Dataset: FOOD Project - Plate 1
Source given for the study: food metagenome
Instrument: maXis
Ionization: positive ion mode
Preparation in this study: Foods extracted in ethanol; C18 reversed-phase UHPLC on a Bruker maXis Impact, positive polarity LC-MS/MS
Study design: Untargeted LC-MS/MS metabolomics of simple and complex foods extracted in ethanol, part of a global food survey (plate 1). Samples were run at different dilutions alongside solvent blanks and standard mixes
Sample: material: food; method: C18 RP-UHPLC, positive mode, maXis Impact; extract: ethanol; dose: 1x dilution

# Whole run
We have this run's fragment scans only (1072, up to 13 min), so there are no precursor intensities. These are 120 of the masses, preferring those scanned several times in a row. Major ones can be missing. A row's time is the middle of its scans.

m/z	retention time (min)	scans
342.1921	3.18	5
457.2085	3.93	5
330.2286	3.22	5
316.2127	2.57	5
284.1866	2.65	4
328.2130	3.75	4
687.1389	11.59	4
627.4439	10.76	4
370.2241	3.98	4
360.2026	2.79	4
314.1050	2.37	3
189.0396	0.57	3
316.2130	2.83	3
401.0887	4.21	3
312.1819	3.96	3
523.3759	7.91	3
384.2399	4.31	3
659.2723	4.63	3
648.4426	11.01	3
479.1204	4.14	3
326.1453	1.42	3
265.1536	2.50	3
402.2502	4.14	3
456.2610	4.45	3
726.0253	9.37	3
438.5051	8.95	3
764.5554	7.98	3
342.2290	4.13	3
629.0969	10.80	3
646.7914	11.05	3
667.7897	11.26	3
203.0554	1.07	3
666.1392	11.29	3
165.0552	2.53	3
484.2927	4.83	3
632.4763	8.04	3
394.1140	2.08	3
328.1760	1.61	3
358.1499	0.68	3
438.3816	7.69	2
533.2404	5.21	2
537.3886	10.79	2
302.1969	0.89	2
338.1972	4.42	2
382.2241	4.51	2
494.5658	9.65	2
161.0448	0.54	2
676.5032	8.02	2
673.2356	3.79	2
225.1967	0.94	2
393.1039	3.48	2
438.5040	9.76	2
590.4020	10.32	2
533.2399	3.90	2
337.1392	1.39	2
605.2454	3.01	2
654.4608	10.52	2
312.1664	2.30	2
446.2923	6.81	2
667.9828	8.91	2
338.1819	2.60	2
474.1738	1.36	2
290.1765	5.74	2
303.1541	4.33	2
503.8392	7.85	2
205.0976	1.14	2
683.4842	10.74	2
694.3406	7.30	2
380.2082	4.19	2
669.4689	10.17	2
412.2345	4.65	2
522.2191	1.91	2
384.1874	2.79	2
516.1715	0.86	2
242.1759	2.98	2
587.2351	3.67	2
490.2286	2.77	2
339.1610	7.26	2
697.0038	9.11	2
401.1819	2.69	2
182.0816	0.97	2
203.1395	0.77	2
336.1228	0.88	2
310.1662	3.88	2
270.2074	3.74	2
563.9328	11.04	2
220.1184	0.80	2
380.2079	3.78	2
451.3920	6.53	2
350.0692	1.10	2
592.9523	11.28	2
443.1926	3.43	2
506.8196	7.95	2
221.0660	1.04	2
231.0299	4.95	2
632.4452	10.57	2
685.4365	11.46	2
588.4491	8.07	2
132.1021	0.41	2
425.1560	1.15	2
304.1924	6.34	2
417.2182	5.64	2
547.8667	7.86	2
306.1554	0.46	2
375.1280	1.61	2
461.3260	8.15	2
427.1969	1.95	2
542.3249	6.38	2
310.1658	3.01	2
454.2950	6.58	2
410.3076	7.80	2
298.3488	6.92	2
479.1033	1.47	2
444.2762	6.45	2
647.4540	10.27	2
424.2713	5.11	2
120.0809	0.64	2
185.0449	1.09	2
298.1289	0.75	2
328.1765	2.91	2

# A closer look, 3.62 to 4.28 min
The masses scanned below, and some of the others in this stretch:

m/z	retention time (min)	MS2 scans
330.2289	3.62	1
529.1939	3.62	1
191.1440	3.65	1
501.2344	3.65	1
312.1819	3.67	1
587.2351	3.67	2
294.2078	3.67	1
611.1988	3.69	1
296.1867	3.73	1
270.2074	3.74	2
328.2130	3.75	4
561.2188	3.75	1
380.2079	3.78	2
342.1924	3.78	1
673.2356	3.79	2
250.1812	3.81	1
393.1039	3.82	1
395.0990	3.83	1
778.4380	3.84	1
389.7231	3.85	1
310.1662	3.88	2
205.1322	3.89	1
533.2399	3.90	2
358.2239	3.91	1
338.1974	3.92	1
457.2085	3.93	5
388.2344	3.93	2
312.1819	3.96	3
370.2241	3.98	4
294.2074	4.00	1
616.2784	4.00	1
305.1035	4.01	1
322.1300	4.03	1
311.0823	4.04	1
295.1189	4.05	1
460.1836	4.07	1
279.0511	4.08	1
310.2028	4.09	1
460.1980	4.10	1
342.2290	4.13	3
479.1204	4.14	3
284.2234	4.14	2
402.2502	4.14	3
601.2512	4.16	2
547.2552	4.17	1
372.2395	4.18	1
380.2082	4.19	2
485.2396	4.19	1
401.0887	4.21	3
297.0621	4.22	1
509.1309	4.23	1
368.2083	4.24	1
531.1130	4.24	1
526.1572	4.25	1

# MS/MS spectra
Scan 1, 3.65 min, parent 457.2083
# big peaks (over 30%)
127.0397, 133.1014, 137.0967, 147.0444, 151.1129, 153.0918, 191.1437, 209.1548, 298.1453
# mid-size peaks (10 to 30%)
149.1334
C22H33O10+; most likely C22H32O10 as [M+H]+. No structure assigned. Likely class: Fatty Acyls.
Structure candidates for C22H32O10 [M+H]+, most likely first: CC1=CC(=O)CC(C)(C)C1C=CC(C)OC1OC(COC(=O)CC(=O)O)C(O)C(O)C1O (in silico) (19%); other (81%)
Peaks: 127.0397 C6H7O3+; 133.1014 C10H13+; 137.0967 C9H13O+; 147.0444 C9H7O2+; 149.1334 C11H17+; 151.1129 C10H15O+; 153.0918 C9H13O2+; 191.1437 C13H19O+; 209.1548 C13H21O2+

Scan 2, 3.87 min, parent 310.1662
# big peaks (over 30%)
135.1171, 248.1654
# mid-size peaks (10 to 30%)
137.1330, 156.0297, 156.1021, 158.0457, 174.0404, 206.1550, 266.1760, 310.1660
Tentative composition C16H24NO5+.
Peaks: 135.1171 C10H15+; 137.1330 C10H17+; 156.0297 C6H6NO4+; 156.1021 C8H14NO2+; 158.0457 C6H8NO4+; 174.0404 C6H8NO5+; 206.1550 C13H20NO+; 248.1654 C15H22NO2+ (loss of CH2O3); 266.1760 C15H24NO3+ (loss of CO2); 310.1660 precursor

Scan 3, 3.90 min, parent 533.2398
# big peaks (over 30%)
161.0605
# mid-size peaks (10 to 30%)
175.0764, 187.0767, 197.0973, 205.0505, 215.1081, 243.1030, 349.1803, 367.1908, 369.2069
Tentatively Nomilinic acid, CC(=O)OC(CC(=O)O)C1(C)C(C(C)(C)O)CC(=O)C2(C)C1CCC1(C)C(c3ccoc3)OC(=O)C3OC312 or a related isomer (C28H36O10, [M+H]+).
Structure candidates for C28H36O10 [M+H]+, most likely first: Nomilinic acid, CC(=O)OC(CC(=O)O)C1(C)C(C(C)(C)O)CC(=O)C2(C)C1CCC1(C)C(c3ccoc3)OC(=O)C3OC312 (36%); CC(=O)OC(C)(C)C1C(=O)CC2(C)C(CCC3(C)C(c4ccoc4)OC(=O)C4OC432)C1(C)C(O)CC(=O)O (6%); CC(=O)OC1CC2C(C)(C)OC(=O)CC(O)C2(C)C2C(O)CC3(C)C(c4ccoc4)OC(=O)C4OC43C12C (5%); other (53%)
Peaks: 161.0605 C10H9O2+; 175.0764 C11H11O2+; 187.0767 C12H11O2+; 197.0973 C14H13O+; 205.0505 C11H9O4+; 215.1081 C14H15O2+; 243.1030 C15H15O3+; 349.1803 C23H25O3+; 367.1908 C23H27O4+; 369.2069 C23H29O4+

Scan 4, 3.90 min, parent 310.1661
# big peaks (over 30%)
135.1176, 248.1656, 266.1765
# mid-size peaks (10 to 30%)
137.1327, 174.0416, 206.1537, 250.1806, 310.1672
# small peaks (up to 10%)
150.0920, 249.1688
Tentative composition C16H24NO5+.
Peaks: 135.1176 C10H15+; 137.1327 C10H17+; 150.0920 C9H12NO+; 174.0416 C6H8NO5+; 206.1537 C13H20NO+; 248.1656 C15H22NO2+ (loss of CH2O3); 266.1765 C15H24NO3+ (loss of CO2); 310.1672 precursor

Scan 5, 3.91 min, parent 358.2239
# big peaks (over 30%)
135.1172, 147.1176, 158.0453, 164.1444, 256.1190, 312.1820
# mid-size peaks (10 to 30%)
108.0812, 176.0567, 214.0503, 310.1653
Mass differences fit C2H6O to 312.1820. Candidate ion formulas, none certain: C18H32NO6+, score 0.52. Assuming C18H32NO6+: assigned product ions: 312.1820 C16H26NO5+, 310.1653 C16H24NO5+, 256.1190 C12H18NO5+, 176.0567 C6H10NO5+, 164.1444 C11H18N+, 158.0453 C6H8NO4+, 147.1176 C11H15+, 135.1172 C10H15+. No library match.

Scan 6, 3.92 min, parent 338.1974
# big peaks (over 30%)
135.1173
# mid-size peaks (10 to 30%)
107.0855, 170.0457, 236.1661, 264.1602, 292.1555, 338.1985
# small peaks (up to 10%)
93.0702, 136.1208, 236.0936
C18H28NO5+; most likely C18H27NO5 as [M+H]+. No structure assigned.
Peaks: 93.0702 C7H9+; 107.0855 C8H11+; 135.1173 C10H15+; 170.0457 C7H8NO4+; 236.0936 C12H14NO4+; 236.1661 C14H22NO2+; 264.1602 C15H22NO3+ (loss of C3H6O2); 292.1555 C16H22NO4+ (loss of C2H6O); 338.1985 precursor

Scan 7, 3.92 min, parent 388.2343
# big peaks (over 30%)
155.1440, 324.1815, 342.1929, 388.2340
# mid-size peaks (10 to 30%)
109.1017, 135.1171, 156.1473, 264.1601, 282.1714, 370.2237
Mass differences fit H2O to 370.2237, C2H6O to 342.1929. Candidate ion formulas, none certain: C19H34NO7+, score 0.88. The first would be C19H33NO7 as [M+H]+. Assuming C19H34NO7+: peaks explained: 370.2237 C19H32NO6+, 342.1929 C17H28NO6+, 324.1815 C17H26NO5+, 282.1714 C15H24NO4+, 155.1440 C10H19O+, 135.1171 C10H15+, 109.1017 C8H13+. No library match.

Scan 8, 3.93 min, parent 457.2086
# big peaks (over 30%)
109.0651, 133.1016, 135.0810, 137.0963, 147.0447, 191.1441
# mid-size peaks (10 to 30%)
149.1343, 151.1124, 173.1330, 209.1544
The ion is C22H33O10+.
Peaks: 109.0651 C7H9O+; 133.1016 C10H13+; 135.0810 C9H11O+; 137.0963 C9H13O+; 147.0447 C9H7O2+; 149.1343 C11H17+; 151.1124 C10H15O+; 173.1330 C13H17+; 191.1441 C13H19O+; 209.1544 C13H21O2+

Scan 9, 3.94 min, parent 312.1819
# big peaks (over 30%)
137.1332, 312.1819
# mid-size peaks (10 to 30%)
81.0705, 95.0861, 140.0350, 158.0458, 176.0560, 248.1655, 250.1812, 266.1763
The ion is C16H26NO5+.
Peaks: 81.0705 C6H9+; 95.0861 C7H11+; 137.1332 C10H17+; 140.0350 C6H6NO3+; 158.0458 C6H8NO4+; 176.0560 C6H10NO5+; 248.1655 C15H22NO2+ (loss of CH2O2 + H2O); 250.1812 C15H24NO2+ (loss of CH2O3); 266.1763 C15H24NO3+ (loss of CH2O2); 312.1819 precursor

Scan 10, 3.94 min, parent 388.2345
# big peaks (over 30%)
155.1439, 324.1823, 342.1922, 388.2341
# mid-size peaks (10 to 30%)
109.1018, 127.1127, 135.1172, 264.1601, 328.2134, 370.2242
Formula C19H33NO7 ([M+H]+), rings plus double bonds: 4. No structure assigned.
Peaks: 109.1018 C8H13+; 127.1127 C8H15O+; 135.1172 C10H15+; 155.1439 C10H19O+; 324.1823 C17H26NO5+; 328.2134 C17H30NO5+ (loss of C2H4O2); 342.1922 C17H28NO6+ (loss of C2H6O); 370.2242 C19H32NO6+ (loss of H2O); 388.2341 precursor

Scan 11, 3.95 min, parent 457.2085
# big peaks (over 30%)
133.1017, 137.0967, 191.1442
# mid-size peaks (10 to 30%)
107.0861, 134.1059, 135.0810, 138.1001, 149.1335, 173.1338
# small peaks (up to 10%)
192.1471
The ion is C22H33O10+. Likely class: Fatty Acyls.
Peaks: 107.0861 C8H11+; 133.1017 C10H13+; 135.0810 C9H11O+; 137.0967 C9H13O+; 149.1335 C11H17+; 173.1338 C13H17+; 191.1442 C13H19O+

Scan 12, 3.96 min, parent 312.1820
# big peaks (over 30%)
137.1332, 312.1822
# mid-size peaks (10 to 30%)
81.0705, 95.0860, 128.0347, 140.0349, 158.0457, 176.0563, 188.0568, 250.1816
The ion is C16H26NO5+.
Peaks: 81.0705 C6H9+; 95.0860 C7H11+; 128.0347 C5H6NO3+; 137.1332 C10H17+; 140.0349 C6H6NO3+; 158.0457 C6H8NO4+; 176.0563 C6H10NO5+; 188.0568 C7H10NO5+; 250.1816 C15H24NO2+ (loss of CH2O3); 312.1822 precursor

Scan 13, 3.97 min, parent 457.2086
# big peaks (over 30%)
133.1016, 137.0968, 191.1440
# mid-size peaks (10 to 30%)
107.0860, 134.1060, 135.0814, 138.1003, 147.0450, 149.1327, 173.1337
The ion is C22H33O10+.
Peaks: 107.0860 C8H11+; 133.1016 C10H13+; 135.0814 C9H11O+; 137.0968 C9H13O+; 147.0450 C9H7O2+; 149.1327 C11H17+; 173.1337 C13H17+; 191.1440 C13H19O+

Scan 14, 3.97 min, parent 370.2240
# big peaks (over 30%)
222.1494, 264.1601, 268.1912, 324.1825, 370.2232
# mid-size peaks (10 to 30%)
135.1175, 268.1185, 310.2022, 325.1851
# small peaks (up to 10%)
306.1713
Appears at about the same time as scan 10, and together they fit one molecule, C19H33NO7, as [M+H]+ there and [M+H-H2O]+ here. So this ion is probably C19H32NO6+.
Peaks: 135.1175 C10H15+; 222.1494 C13H20NO2+; 264.1601 C15H22NO3+; 268.1185 C13H18NO5+; 268.1912 C15H26NO3+; 306.1713 C17H24NO4+; 310.2022 C17H28NO4+ (loss of C2H4O2); 324.1825 C17H26NO5+ (loss of C2H6O); 370.2232 precursor

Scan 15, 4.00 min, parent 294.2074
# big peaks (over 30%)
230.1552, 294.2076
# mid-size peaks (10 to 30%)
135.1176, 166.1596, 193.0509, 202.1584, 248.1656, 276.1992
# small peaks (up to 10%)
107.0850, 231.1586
The ion is C17H28NO3+.
Peaks: 107.0850 C8H11+; 135.1176 C10H15+; 166.1596 C11H20N+; 230.1552 C15H20NO+; 248.1656 C15H22NO2+ (loss of C2H6O); 294.2076 precursor

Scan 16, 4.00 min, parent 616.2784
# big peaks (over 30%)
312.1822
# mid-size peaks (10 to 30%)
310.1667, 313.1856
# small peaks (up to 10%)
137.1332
Low-mass fragments fit 137.1332 C10H17+. Candidate ion formulas, none certain: C32H42NO11+, score 0.23. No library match.

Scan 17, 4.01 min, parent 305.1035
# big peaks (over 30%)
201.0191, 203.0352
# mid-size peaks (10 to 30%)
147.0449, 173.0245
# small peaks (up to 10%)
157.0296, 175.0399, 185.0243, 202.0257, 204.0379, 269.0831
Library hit: Heraclenol; C16H16O6; [M+H]+; CC(C)(O)C(O)COc1c2occc2cc2ccc(=O)oc12.
Peaks: 147.0449 C9H7O2+; 175.0399 C10H7O3+; 203.0352 C11H7O4+ from *Oc1c2occc2cc2ccc(=O)oc12; 269.0831 C16H13O4+ (loss of 2 H2O)

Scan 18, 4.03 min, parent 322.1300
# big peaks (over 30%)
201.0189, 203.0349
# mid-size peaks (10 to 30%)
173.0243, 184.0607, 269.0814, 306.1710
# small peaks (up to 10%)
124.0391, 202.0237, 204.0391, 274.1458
Appears at about the same time as scan 17, and the two masses fit one molecule, C16H16O6, as [M+H]+ there and [M+NH4]+ here. [M+NH4]+ of C16H16O6. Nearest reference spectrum Heraclenol, CC(C)(O)C(O)COc1c2occc2cc2ccc(=O)oc12; the fit is partial, so an isomer is as likely. Could also be Oxypeucedanin (CC(C)(O)C(O)COc1c2ccoc2cc2oc(=O)ccc12). Class: Coumarins and derivatives.
Peaks: 203.0349 C11H7O4+; 269.0814 C16H13O4+ (loss of 2 H2O + NH3)

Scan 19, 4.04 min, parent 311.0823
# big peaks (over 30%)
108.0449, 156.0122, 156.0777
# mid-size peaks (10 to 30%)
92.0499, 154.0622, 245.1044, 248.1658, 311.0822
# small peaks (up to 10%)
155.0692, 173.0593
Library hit: Sulfadimethoxine; C12H14N4O4S; [M+H]+; c1(OC)nc(NS(=O)(=O)c2ccc(N)cc2)cc(OC)n1. Could also be Sulfadoxine (COc1ncnc(NS(=O)(=O)c2ccc(N)cc2)c1OC). Compound class: Benzene and substituted derivatives.
Peaks: 92.0499 C6H6N+; 108.0449 C6H6NO+; 154.0622 C6H8N3O2+; 156.0122 C6H6NO2S+; 156.0777 C6H10N3O2+; 245.1044 C12H13N4O2+ (loss of H2O2S); 311.0822 precursor

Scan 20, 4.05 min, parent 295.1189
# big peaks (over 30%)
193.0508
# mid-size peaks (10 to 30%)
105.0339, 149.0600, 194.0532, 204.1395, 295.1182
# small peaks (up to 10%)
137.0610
C15H19O6+; most likely C15H18O6 as [M+H]+. No structure assigned. Likely class: Coumarins and derivatives.
Peaks: 105.0339 C7H5O+; 137.0610 C8H9O2+; 149.0600 C9H9O2+; 193.0508 C10H9O4+; 295.1182 precursor

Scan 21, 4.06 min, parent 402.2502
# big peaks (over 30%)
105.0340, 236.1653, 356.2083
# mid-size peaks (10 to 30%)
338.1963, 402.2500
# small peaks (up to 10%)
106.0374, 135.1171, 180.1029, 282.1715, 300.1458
Level 4: C20H35NO7 | [M+H]+.
Peaks: 105.0340 C7H5O+; 135.1171 C10H15+; 180.1029 C10H14NO2+; 236.1653 C14H22NO2+; 282.1715 C15H24NO4+; 300.1458 C14H22NO6+; 338.1963 C18H28NO5+; 356.2083 C18H30NO6+ (loss of C2H6O); 402.2500 precursor

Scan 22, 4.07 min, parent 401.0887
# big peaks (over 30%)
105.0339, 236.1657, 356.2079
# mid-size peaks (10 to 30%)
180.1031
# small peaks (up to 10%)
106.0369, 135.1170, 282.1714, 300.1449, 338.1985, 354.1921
Low-mass fragments fit 135.1170 C10H15+. No formula scored well. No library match.

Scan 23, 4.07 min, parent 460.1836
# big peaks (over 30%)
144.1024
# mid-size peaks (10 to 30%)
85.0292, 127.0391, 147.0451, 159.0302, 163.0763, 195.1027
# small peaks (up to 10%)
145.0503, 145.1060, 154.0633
Candidate ion formulas, none certain: C20H30NO11+, score 0.59. Assuming C20H30NO11+: assigned ions: 195.1027 C11H15O3+, 163.0763 C10H11O2+, 159.0302 C6H7O5+, 147.0451 C9H7O2+, 145.0503 C6H9O4+, 127.0391 C6H7O3+, 85.0292 C4H5O2+. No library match.

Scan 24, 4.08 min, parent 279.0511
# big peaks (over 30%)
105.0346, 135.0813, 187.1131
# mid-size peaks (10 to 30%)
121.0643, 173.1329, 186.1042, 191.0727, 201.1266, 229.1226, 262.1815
Tentative composition C13H11O7+. Much of the strong signal is not assigned to this ion.

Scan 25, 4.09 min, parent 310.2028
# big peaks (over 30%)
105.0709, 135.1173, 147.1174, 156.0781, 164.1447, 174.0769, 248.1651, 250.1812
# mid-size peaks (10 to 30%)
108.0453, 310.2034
C17H28NO4+; most likely C17H27NO4 as [M+H]+. No structure assigned.
Structure candidates for C17H27NO4 [M+H]+, most likely first: CC(C)(C)OC(=O)NC(C(=O)O)C12CC3CC(CC(C3)C1)C2 (40%); CC(C)(C)OC(=O)NC(C(=O)O)C1(C)C=C2CCCC(C2)C1 (5%); other (55%)
Peaks: 105.0709 C8H9+; 108.0453 C6H6NO+; 135.1173 C10H15+; 147.1174 C11H15+; 164.1447 C11H18N+; 174.0769 C7H12NO4+; 248.1651 C15H22NO2+ (loss of C2H6O2); 250.1812 C15H24NO2+ (loss of C2H4O2); 310.2034 precursor

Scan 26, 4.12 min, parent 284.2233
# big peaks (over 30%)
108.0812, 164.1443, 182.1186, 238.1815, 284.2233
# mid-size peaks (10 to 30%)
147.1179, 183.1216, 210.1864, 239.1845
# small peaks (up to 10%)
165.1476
C16H30NO3+; most likely C16H29NO3 as [M+H]+. No structure assigned. Likely class: Carboxylic acids and derivatives.
Peaks: 108.0812 C7H10N+; 147.1179 C11H15+; 164.1443 C11H18N+; 182.1186 C10H16NO2+; 210.1864 C13H24NO+ (loss of C3H6O2); 238.1815 C14H24NO2+ (loss of C2H6O); 284.2233 precursor

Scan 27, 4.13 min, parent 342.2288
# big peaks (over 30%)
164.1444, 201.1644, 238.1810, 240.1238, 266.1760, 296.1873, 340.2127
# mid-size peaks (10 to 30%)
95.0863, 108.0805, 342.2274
C18H32NO5+; most likely C18H31NO5 as [M+H]+. No structure assigned.
Peaks: 95.0863 C7H11+; 108.0805 C7H10N+; 164.1444 C11H18N+; 201.1644 C15H21+; 238.1810 C14H24NO2+; 240.1238 C12H18NO4+; 266.1760 C15H24NO3+ (loss of C3H8O2); 296.1873 C16H26NO4+ (loss of C2H6O); 342.2274 precursor

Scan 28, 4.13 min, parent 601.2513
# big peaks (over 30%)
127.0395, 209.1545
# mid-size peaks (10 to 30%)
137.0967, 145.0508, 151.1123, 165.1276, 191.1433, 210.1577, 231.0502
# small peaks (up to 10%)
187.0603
The ion is C28H41O14+.
Peaks: 127.0395 C6H7O3+; 137.0967 C9H13O+; 145.0508 C6H9O4+; 151.1123 C10H15O+; 165.1276 C11H17O+; 187.0603 C8H11O5+; 191.1433 C13H19O+; 209.1545 C13H21O2+; 231.0502 C9H11O7+

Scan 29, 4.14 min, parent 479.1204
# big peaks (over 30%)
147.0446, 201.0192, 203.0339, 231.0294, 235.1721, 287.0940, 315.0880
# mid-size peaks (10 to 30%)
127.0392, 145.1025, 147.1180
Tentative composition C22H23O12+.
Peaks: 127.0392 C6H7O3+; 145.1025 C11H13+; 147.0446 C9H7O2+; 147.1180 C11H15+; 203.0339 C11H7O4+; 231.0294 C12H7O5+; 287.0940 C16H15O5+; 315.0880 C17H15O6+

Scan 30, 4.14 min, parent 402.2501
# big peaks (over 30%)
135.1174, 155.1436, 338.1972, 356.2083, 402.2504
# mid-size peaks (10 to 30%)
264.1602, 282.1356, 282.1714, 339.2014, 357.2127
Mass differences fit C2H6O to 356.2083. Low-mass fragments fit 135.1174 C10H15+. No formula scored well. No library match.

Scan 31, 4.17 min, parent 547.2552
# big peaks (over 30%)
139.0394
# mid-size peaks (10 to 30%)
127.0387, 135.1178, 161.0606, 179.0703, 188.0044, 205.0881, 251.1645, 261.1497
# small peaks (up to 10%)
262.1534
Tentative composition C29H39O10+.
Peaks: 127.0387 C6H7O3+; 135.1178 C10H15+; 139.0394 C7H7O3+; 161.0606 C10H9O2+; 179.0703 C10H11O3+; 205.0881 C12H13O3+; 251.1645 C15H23O3+; 261.1497 C16H21O3+

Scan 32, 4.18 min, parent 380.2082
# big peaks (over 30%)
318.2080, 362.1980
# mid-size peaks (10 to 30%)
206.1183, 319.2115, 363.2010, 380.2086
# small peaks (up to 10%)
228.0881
Tentative composition C20H30NO6+.
Peaks: 206.1183 C12H16NO2+; 228.0881 C10H14NO5+; 318.2080 C19H28NO3+ (loss of CH2O3); 362.1980 C20H28NO5+ (loss of H2O); 380.2086 precursor

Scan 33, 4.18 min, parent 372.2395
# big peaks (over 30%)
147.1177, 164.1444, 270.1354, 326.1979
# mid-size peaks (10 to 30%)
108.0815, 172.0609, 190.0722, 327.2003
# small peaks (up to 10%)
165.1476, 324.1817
Mass differences fit C2H6O to 326.1979. Candidate ion formulas, none certain: C19H34NO6+, score 0.53. Assuming C19H34NO6+: assigned ions: 326.1979 C17H28NO5+, 324.1817 C17H26NO5+, 270.1354 C13H20NO5+, 190.0722 C7H12NO5+, 172.0609 C7H10NO4+, 164.1444 C11H18N+, 147.1177 C11H15+. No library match.

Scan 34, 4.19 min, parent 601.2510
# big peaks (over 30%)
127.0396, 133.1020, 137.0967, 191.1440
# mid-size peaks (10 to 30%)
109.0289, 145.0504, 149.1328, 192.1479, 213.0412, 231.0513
C28H41O14+; most likely C28H40O14 as [M+H]+. No structure assigned.
Structure candidates for C28H40O14 [M+H]+, most likely first: CC1=CC(=O)CC(C)(C)C1C=CC(C)OC1OC(COC(=O)CC(=O)O)C(O)C(OC(=O)CC(C)(O)CC(=O)O)C1O (in silico) (19%); other (81%)
Peaks: 109.0289 C6H5O2+; 127.0396 C6H7O3+; 133.1020 C10H13+; 137.0967 C9H13O+; 145.0504 C6H9O4+; 149.1328 C11H17+; 191.1440 C13H19O+; 213.0412 C9H9O6+; 231.0513 C9H11O7+

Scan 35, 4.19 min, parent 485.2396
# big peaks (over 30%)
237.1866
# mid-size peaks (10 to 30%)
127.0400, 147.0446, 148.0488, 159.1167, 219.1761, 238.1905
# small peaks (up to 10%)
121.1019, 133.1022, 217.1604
The ion is C24H37O10+. Likely class: Prenol lipids.
Peaks: 121.1019 C9H13+; 127.0400 C6H7O3+; 133.1022 C10H13+; 147.0446 C9H7O2+; 159.1167 C12H15+; 217.1604 C15H21O+; 219.1761 C15H23O+; 237.1866 C15H25O2+

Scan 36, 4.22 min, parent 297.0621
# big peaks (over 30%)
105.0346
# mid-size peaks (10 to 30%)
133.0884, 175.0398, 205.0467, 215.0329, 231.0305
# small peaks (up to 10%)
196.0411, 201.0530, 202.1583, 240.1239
Tentative composition C13H13O8+.
Peaks: 105.0346 C7H5O+; 175.0398 C10H7O3+; 231.0305 C12H7O5+

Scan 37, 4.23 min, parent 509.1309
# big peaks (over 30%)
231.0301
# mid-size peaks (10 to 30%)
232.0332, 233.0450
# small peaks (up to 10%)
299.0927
C23H25O13+; most likely C23H24O13 as [M+H]+. No structure assigned.
Peaks: 231.0301 C12H7O5+; 233.0450 C12H9O5+; 299.0927 C17H15O5+

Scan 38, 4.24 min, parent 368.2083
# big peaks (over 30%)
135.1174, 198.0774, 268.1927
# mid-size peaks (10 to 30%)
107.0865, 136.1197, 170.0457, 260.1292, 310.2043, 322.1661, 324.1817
C19H30NO6+; most likely C19H29NO6 as [M+H]+. No structure assigned.
Structure candidates for C19H29NO6 [M+H]+, most likely first: CCOC(=O)CN1C(=O)CC(CC(O)C2CC(C)CC(C)C2=O)CC1=O (39%); CC(C)(C)OC(=O)NC(CC(=O)OC1C2CC3CC(C2)CC1C3)C(=O)O (5%); other (56%)
Peaks: 107.0865 C8H11+; 135.1174 C10H15+; 170.0457 C7H8NO4+; 198.0774 C9H12NO4+; 268.1927 C15H26NO3+; 310.2043 C17H28NO4+ (loss of C2H2O2); 322.1661 C17H24NO5+ (loss of C2H6O); 324.1817 C17H26NO5+ (loss of C2H4O)

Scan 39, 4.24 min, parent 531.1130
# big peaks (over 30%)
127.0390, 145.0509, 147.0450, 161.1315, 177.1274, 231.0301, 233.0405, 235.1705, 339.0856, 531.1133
Elutes with scan 37, and the two masses fit one molecule, C23H24O13, as [M+H]+ there and [M+Na]+ here. That would make the ion C23H24NaO13+.
Peaks: 127.0390 C6H7O3+; 145.0509 C6H9O4+; 147.0450 C9H7O2+; 177.1274 C12H17O+; 231.0301 C12H7O5+; 531.1133 precursor

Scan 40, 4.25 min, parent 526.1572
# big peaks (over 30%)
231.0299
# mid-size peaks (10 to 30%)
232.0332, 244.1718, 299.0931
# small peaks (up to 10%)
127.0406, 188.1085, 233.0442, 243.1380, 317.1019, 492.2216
Elutes with scan 37, and the two masses fit one molecule, C23H24O13, as [M+H]+ there and [M+NH4]+ here. The ion is then C23H28NO13+.
Peaks: 127.0406 C6H7O3+; 188.1085 C12H14NO+; 231.0299 C12H7O5+; 233.0442 C12H9O5+; 243.1380 C16H19O2+; 244.1718 C16H22NO+; 299.0931 C17H15O5+; 317.1019 C17H17O6+

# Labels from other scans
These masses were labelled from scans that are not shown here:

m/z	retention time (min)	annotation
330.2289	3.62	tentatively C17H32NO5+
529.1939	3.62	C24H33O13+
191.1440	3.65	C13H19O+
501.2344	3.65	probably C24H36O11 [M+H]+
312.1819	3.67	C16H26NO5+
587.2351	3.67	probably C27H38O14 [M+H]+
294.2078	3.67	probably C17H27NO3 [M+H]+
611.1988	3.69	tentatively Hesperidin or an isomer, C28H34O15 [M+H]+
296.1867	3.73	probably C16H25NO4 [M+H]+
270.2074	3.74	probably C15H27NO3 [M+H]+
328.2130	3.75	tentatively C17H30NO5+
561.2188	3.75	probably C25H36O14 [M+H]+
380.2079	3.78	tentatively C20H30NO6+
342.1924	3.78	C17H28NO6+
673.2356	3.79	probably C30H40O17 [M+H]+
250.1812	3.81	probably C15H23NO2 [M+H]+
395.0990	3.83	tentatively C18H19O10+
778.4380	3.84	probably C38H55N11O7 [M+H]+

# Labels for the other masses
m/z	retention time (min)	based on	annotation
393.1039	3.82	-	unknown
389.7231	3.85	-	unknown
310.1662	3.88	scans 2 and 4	tentatively C16H24NO5+
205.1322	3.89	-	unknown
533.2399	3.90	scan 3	tentatively Nomilinic acid or an isomer, C28H36O10 [M+H]+
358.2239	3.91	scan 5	unknown
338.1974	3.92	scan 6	probably C18H27NO5 [M+H]+
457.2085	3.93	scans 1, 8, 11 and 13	probably C22H32O10 [M+H]+
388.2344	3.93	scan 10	probably C19H33NO7 [M+H]+
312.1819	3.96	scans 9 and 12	C16H26NO5+
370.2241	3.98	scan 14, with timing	probably [M+H-H2O]+ of the molecule that gives 388.2344 (C19H33NO7)
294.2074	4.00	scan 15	C17H28NO3+
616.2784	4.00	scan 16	unknown
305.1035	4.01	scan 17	putatively Heraclenol, C16H16O6 [M+H]+
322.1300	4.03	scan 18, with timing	probably [M+NH4]+ of the molecule that gives 305.1035 (putatively Heraclenol)
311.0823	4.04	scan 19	putatively Sulfadimethoxine or an isomer, C12H14N4O4S [M+H]+, often an added standard
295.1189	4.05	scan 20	probably C15H18O6 [M+H]+
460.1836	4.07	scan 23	unknown
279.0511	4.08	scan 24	tentatively C13H11O7+ (the spectrum may be mixed)
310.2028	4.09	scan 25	probably C17H27NO4 [M+H]+
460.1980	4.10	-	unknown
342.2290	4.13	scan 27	probably C18H31NO5 [M+H]+
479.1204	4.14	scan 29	tentatively C22H23O12+
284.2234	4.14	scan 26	probably C16H29NO3 [M+H]+
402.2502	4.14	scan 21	probably C20H35NO7 [M+H]+
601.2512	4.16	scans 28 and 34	probably C28H40O14 [M+H]+
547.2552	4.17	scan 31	tentatively C29H39O10+
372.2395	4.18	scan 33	unknown
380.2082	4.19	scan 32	tentatively C20H30NO6+
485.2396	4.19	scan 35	C24H37O10+
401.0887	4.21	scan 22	unknown
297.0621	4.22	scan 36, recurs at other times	tentatively C13H13O8+ (perhaps background, or a peak's tail)
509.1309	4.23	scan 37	probably C23H24O13 [M+H]+
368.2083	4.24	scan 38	probably C19H29NO6 [M+H]+
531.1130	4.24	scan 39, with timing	probably [M+Na]+ of the molecule that gives 509.1309 (C23H24O13)
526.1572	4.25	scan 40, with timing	probably [M+NH4]+ of the molecule that gives 509.1309 (C23H24O13)

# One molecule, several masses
- At 3.93 min, 2 masses probably come from one molecule, C19H33NO7: 388.2344 [M+H]+ and 370.2241 [M+H-H2O]+.
- At 4.01 min, 2 masses probably come from one molecule, putatively Heraclenol (C16H16O6): 305.1035 [M+H]+ and 322.1300 [M+NH4]+.
- At 4.23 min, 3 masses probably come from one molecule, C23H24O13: 509.1309 [M+H]+, 531.1130 [M+Na]+ and 526.1572 [M+NH4]+.